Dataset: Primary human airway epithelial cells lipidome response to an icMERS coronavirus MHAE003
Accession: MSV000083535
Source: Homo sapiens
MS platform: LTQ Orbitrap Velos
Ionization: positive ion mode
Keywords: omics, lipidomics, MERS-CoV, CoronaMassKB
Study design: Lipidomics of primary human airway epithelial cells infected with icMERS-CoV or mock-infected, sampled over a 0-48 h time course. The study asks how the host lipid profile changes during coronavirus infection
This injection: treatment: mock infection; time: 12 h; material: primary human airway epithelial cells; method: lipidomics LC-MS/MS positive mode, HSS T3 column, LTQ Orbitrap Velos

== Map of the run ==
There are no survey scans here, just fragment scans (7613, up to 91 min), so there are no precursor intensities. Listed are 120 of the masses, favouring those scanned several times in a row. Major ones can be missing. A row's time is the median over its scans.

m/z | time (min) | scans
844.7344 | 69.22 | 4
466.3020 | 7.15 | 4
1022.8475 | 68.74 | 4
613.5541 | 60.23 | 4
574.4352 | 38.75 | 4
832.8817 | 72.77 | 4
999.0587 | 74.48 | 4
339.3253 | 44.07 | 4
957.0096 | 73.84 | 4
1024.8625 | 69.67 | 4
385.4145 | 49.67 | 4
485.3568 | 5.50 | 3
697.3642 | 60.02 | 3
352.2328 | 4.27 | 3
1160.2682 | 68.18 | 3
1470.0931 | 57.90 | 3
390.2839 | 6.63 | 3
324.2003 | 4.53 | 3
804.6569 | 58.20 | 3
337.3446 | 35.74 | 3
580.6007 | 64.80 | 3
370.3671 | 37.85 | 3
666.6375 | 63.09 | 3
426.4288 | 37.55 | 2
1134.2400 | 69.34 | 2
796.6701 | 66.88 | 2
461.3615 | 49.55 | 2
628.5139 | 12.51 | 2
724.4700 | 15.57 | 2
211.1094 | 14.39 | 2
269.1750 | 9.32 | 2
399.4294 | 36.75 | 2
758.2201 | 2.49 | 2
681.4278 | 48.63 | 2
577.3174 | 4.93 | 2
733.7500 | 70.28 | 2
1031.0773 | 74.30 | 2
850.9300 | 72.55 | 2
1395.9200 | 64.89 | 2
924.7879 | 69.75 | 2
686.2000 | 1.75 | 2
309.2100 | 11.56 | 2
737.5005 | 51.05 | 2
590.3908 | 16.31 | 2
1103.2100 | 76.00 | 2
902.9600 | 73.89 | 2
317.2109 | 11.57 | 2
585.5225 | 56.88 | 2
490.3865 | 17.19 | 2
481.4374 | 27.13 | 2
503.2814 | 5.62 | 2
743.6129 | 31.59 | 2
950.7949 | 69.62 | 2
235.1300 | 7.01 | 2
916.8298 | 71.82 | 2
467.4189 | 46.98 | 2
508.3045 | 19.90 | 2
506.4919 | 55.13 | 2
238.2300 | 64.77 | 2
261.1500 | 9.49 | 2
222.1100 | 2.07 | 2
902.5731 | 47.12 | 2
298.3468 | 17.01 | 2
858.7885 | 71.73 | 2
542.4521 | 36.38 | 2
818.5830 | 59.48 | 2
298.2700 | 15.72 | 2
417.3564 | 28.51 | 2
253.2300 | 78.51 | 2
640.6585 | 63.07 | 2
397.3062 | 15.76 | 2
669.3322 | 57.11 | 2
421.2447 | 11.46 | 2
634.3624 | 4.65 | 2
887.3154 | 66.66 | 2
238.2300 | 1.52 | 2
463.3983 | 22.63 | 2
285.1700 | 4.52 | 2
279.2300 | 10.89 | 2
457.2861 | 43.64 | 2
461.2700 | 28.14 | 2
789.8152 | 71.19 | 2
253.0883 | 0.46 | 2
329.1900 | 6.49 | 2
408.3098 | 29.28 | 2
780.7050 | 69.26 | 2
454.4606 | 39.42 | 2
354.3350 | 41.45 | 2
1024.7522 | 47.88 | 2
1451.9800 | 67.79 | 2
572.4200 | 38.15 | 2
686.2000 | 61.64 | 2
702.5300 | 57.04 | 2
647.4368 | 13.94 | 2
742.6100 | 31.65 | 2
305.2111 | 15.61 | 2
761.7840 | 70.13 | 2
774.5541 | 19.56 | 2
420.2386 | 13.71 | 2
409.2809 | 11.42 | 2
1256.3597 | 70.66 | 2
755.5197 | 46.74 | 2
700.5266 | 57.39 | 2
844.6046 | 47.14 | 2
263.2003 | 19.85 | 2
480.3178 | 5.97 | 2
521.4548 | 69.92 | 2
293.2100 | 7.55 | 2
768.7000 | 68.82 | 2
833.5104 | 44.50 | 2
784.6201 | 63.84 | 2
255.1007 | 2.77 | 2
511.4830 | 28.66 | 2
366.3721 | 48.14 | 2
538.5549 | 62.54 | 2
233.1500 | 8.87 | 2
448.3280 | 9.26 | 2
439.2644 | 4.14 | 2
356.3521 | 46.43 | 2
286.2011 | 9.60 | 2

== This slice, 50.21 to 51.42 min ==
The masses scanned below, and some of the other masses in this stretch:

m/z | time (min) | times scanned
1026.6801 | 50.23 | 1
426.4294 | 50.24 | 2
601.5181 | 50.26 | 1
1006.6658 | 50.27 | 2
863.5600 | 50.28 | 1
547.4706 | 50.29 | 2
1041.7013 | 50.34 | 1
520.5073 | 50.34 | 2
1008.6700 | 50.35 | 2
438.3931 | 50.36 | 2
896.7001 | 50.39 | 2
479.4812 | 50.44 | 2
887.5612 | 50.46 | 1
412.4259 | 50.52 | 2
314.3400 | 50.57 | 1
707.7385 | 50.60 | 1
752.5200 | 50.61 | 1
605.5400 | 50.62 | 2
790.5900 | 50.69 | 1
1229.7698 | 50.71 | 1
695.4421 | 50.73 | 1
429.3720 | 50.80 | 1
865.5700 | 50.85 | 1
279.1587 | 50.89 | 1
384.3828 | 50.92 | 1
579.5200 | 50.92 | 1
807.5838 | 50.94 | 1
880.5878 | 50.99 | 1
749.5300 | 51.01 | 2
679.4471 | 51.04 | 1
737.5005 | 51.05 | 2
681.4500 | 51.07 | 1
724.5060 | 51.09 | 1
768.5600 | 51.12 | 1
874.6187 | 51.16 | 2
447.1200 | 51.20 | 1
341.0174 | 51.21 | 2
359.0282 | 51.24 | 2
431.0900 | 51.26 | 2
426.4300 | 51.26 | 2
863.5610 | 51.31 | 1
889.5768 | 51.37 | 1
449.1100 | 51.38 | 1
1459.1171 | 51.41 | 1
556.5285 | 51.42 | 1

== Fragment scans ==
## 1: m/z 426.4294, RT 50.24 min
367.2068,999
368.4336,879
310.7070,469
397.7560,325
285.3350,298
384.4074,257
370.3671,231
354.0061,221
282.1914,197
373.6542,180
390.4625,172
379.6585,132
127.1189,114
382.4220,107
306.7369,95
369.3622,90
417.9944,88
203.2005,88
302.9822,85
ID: Composition C27H56NO2+; not identified further. A better scan would help confirm this. Some main peaks are unassigned, so the spectrum may be mixed.

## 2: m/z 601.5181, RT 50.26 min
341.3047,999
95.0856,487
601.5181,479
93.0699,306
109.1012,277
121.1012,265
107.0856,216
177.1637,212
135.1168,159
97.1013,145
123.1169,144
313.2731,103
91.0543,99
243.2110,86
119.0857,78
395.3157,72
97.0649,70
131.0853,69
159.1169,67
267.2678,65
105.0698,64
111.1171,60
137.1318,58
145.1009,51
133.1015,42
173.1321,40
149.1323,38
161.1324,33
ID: Tentative composition C39H69O4+.
Assigned peaks:
  91.0543 = C7H7+
  93.0699 = C7H9+
  95.0856 = C7H11+
  97.0649 = C6H9O+
  97.1013 = C7H13+
  105.0698 = C8H9+
  107.0856 = C8H11+
  109.1012 = C8H13+
  111.1171 = C8H15+
  119.0857 = C9H11+
  121.1012 = C9H13+
  123.1169 = C9H15+
  131.0853 = C10H11+
  133.1015 = C10H13+
  135.1168 = C10H15+
  137.1318 = C10H17+
  145.1009 = C11H13+
  159.1169 = C12H15+
  173.1321 = C13H17+
  177.1637 = C13H21+
  243.2110 = C18H27+
  267.2678 = C18H35O+
  313.2731 = C19H37O3+
  341.3047 = C21H41O3+
  395.3157 = C24H43O4+
  601.5181 = precursor

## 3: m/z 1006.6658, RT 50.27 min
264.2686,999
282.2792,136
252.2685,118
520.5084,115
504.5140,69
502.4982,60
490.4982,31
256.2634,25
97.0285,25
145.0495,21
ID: C52H96NO17+; most likely C52H97NO18 as [M+H-H2O]+. No structure assigned. Estimated probability 0.98.
Structure candidates for C52H97NO18 [M+H-H2O]+, most likely first:
  CCCCCCCCCCCCCC=CC(O)C(COC1OC(CO)C(OC2OC(CO)C(OC3OC(CO)C(O)C(O)C3O)C(O)C2O)C(O)C1O)NC(=O)CCCCCCCCCCCCCCC, p=0.24
  iGb3Cer d18:1/16:0, CCCCCCCCCCCCCC=CC(O)C(COC1OC(CO)C(OC2OC(CO)C(O)C(OC3OC(CO)C(O)C(O)C3O)C2O)C(O)C1O)NC(=O)CCCCCCCCCCCCCCC, p=0.06
  CCCCCCCCCCCCCC=CC(O)C(COC1OC(COC2OC(COC3OC(CO)C(O)C(O)C3O)C(O)C(O)C2O)C(O)C(O)C1O)NC(=O)CCCCCCCCCCCCCCC, p=0.04
  something else, p=0.66
Assigned peaks:
  252.2685 = C17H34N+
  264.2686 = C18H34N+
  282.2792 = C18H36NO+
  502.4982 = C34H64NO+
  504.5140 = C34H66NO+

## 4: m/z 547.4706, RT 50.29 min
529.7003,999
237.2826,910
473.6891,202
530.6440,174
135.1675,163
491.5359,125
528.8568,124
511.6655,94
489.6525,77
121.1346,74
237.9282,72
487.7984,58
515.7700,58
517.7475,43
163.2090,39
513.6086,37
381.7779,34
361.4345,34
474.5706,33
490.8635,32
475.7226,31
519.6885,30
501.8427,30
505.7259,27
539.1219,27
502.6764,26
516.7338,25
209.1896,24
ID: Composition C35H63O4+; not identified further. A better scan would help confirm this.

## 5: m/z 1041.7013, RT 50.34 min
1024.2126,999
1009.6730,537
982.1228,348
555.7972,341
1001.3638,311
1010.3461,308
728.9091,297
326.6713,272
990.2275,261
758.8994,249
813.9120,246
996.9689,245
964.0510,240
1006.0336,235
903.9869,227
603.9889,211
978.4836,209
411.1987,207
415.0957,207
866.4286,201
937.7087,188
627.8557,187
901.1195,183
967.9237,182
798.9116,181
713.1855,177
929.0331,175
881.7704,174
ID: Tentative composition C52H101N2O18+. This ion alone may not settle the call. Some main peaks are unassigned, so the spectrum may be mixed.

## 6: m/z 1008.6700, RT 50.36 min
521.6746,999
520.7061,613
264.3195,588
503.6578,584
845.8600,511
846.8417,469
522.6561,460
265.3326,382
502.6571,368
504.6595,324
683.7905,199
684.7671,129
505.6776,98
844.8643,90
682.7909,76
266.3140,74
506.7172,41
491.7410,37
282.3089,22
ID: Tentative composition C52H96NO17+. What was isolated is the M+2 isotope of that ion.

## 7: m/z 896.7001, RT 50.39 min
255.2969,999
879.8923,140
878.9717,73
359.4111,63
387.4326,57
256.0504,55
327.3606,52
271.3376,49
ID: Tentative composition C48H98NO13+. A better scan would help confirm this. Some main peaks are unassigned, so the spectrum may be mixed.

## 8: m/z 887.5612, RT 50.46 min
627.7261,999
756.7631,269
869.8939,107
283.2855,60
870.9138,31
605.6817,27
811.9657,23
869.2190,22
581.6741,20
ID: Tentative composition C47H84O13P+. A better scan would help confirm this. Some main peaks are unassigned, so the spectrum may be mixed.

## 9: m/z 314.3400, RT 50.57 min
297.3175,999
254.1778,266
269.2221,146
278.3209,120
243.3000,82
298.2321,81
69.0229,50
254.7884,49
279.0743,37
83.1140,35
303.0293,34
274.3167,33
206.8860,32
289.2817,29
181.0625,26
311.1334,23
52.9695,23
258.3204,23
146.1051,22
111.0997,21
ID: Tentative composition C20H44NO+. A better scan would help confirm this. Estimated probability 0.77.
Assigned peaks:
  297.3175 = C20H41O+

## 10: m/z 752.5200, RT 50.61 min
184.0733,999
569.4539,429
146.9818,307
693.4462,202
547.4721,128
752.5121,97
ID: Tentative composition C42H75NO8P+. Estimated probability 0.50.
Assigned peaks:
  184.0733 = C5H15NO4P+
  547.4721 = C35H63O4+
  693.4462 = C39H66O8P+

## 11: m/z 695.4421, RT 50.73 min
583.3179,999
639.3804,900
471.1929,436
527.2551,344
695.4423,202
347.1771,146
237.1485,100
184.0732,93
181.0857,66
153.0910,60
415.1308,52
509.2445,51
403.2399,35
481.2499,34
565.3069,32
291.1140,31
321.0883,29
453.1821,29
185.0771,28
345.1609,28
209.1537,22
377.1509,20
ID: Precursor loses C4H8 to 639.3804. Tentative formulas, best first: C44H59N2O5+ 0.10. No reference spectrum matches.

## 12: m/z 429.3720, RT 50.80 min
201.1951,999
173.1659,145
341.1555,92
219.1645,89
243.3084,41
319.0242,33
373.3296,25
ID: Tentative composition C29H49O2+. A better scan would help confirm this.

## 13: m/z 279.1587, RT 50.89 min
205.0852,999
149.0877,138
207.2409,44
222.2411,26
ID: C16H23O4+; most likely C16H22O4 as [M+H]+. No structure assigned. Estimated probability 0.81.
Assigned peaks:
  205.0852 = C12H13O3+

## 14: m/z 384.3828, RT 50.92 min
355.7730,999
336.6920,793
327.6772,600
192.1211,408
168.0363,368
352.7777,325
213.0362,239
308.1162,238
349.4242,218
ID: Tentative composition C24H50NO2+. Some main peaks are unassigned, so the spectrum may be mixed.

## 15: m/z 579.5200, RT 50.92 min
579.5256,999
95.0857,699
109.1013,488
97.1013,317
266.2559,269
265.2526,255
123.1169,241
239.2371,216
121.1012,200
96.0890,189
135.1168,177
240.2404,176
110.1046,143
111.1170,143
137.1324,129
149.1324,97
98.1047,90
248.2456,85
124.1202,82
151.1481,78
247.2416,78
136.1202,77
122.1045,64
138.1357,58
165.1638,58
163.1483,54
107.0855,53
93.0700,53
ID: Small ions: 165.1638 C12H21+, 163.1483 C12H19+, 151.1481 C11H19+, 149.1324 C11H17+, 137.1324 C10H17+, 135.1168 C10H15+, 123.1169 C9H15+, 121.1012 C9H13+, 111.1170 C8H15+, 109.1013 C8H13+, 107.0855 C8H11+, 97.1013 C7H13+, 95.0857 C7H11+, 93.0700 C7H9+. Formula: undetermined. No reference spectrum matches.

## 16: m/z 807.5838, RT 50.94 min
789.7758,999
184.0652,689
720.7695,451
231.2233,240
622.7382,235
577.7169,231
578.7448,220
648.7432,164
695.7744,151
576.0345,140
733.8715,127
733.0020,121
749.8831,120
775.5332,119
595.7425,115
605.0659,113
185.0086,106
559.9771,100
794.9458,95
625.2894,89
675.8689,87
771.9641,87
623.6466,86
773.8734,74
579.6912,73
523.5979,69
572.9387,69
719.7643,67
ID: Tentative composition C42H84N2O10P+. A better scan would help confirm this. Some main peaks are unassigned, so the spectrum may be mixed.

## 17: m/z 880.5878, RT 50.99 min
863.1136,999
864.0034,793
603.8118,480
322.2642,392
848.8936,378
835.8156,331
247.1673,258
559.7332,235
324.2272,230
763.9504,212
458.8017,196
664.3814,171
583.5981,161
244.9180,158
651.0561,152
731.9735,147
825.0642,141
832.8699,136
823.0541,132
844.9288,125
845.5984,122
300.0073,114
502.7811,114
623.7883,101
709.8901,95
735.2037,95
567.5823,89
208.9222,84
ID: Tentative composition C45H87NO13P+. Some main peaks are unassigned, so the spectrum may be mixed.

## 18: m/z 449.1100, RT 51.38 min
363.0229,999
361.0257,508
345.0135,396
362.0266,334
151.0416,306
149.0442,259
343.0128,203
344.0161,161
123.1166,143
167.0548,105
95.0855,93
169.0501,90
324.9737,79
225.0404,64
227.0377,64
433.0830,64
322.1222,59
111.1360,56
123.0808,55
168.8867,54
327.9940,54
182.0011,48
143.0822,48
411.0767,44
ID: Small ions: 123.1166 C9H15+, 95.0855 C7H11+. Formula: undetermined. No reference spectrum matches.

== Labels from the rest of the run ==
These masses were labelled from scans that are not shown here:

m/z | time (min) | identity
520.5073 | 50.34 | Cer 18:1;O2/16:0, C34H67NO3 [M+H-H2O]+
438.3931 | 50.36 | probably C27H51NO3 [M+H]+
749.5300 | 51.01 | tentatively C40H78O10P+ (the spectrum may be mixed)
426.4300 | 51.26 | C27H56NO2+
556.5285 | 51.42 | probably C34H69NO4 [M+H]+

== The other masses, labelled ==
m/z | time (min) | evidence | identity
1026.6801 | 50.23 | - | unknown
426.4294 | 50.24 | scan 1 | probably C27H56NO2+ (the spectrum may be mixed)
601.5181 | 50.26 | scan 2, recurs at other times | tentatively C39H69O4+ (perhaps background, or a peak's tail)
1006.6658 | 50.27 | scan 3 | probably C52H97NO18 [M+H-H2O]+
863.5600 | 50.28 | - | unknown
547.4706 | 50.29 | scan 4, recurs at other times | probably C35H63O4+ (perhaps background, or a peak's tail)
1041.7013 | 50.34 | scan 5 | tentatively C52H101N2O18+ (the spectrum may be mixed)
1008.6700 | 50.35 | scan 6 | perhaps an isotope peak of C52H96NO17+
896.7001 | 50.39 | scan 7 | tentatively C48H98NO13+ (the spectrum may be mixed)
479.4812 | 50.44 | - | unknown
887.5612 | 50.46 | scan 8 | tentatively C47H84O13P+ (the spectrum may be mixed)
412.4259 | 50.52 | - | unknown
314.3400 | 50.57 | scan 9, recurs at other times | tentatively C20H44NO+ (perhaps background, or a peak's tail)
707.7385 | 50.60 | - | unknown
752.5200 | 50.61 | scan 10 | tentatively C42H75NO8P+
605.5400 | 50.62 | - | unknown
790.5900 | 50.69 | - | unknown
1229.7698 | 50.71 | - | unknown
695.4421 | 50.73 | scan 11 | unknown
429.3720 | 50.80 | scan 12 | tentatively C29H49O2+
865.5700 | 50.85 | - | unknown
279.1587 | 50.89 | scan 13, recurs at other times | probably C16H22O4 [M+H]+ (perhaps background, or a peak's tail)
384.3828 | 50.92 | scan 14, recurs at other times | tentatively C24H50NO2+ (the spectrum may be mixed) (perhaps background, or a peak's tail)
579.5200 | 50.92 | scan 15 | unknown
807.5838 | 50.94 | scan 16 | tentatively C42H84N2O10P+ (the spectrum may be mixed)
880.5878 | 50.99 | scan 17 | tentatively C45H87NO13P+ (the spectrum may be mixed)
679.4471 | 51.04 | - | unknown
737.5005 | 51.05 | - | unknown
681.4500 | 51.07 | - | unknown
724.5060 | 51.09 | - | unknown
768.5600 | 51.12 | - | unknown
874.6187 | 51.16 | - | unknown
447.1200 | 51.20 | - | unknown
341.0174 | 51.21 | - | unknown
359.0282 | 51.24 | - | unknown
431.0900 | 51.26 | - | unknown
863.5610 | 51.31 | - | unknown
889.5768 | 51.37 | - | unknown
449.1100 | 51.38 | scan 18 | unknown
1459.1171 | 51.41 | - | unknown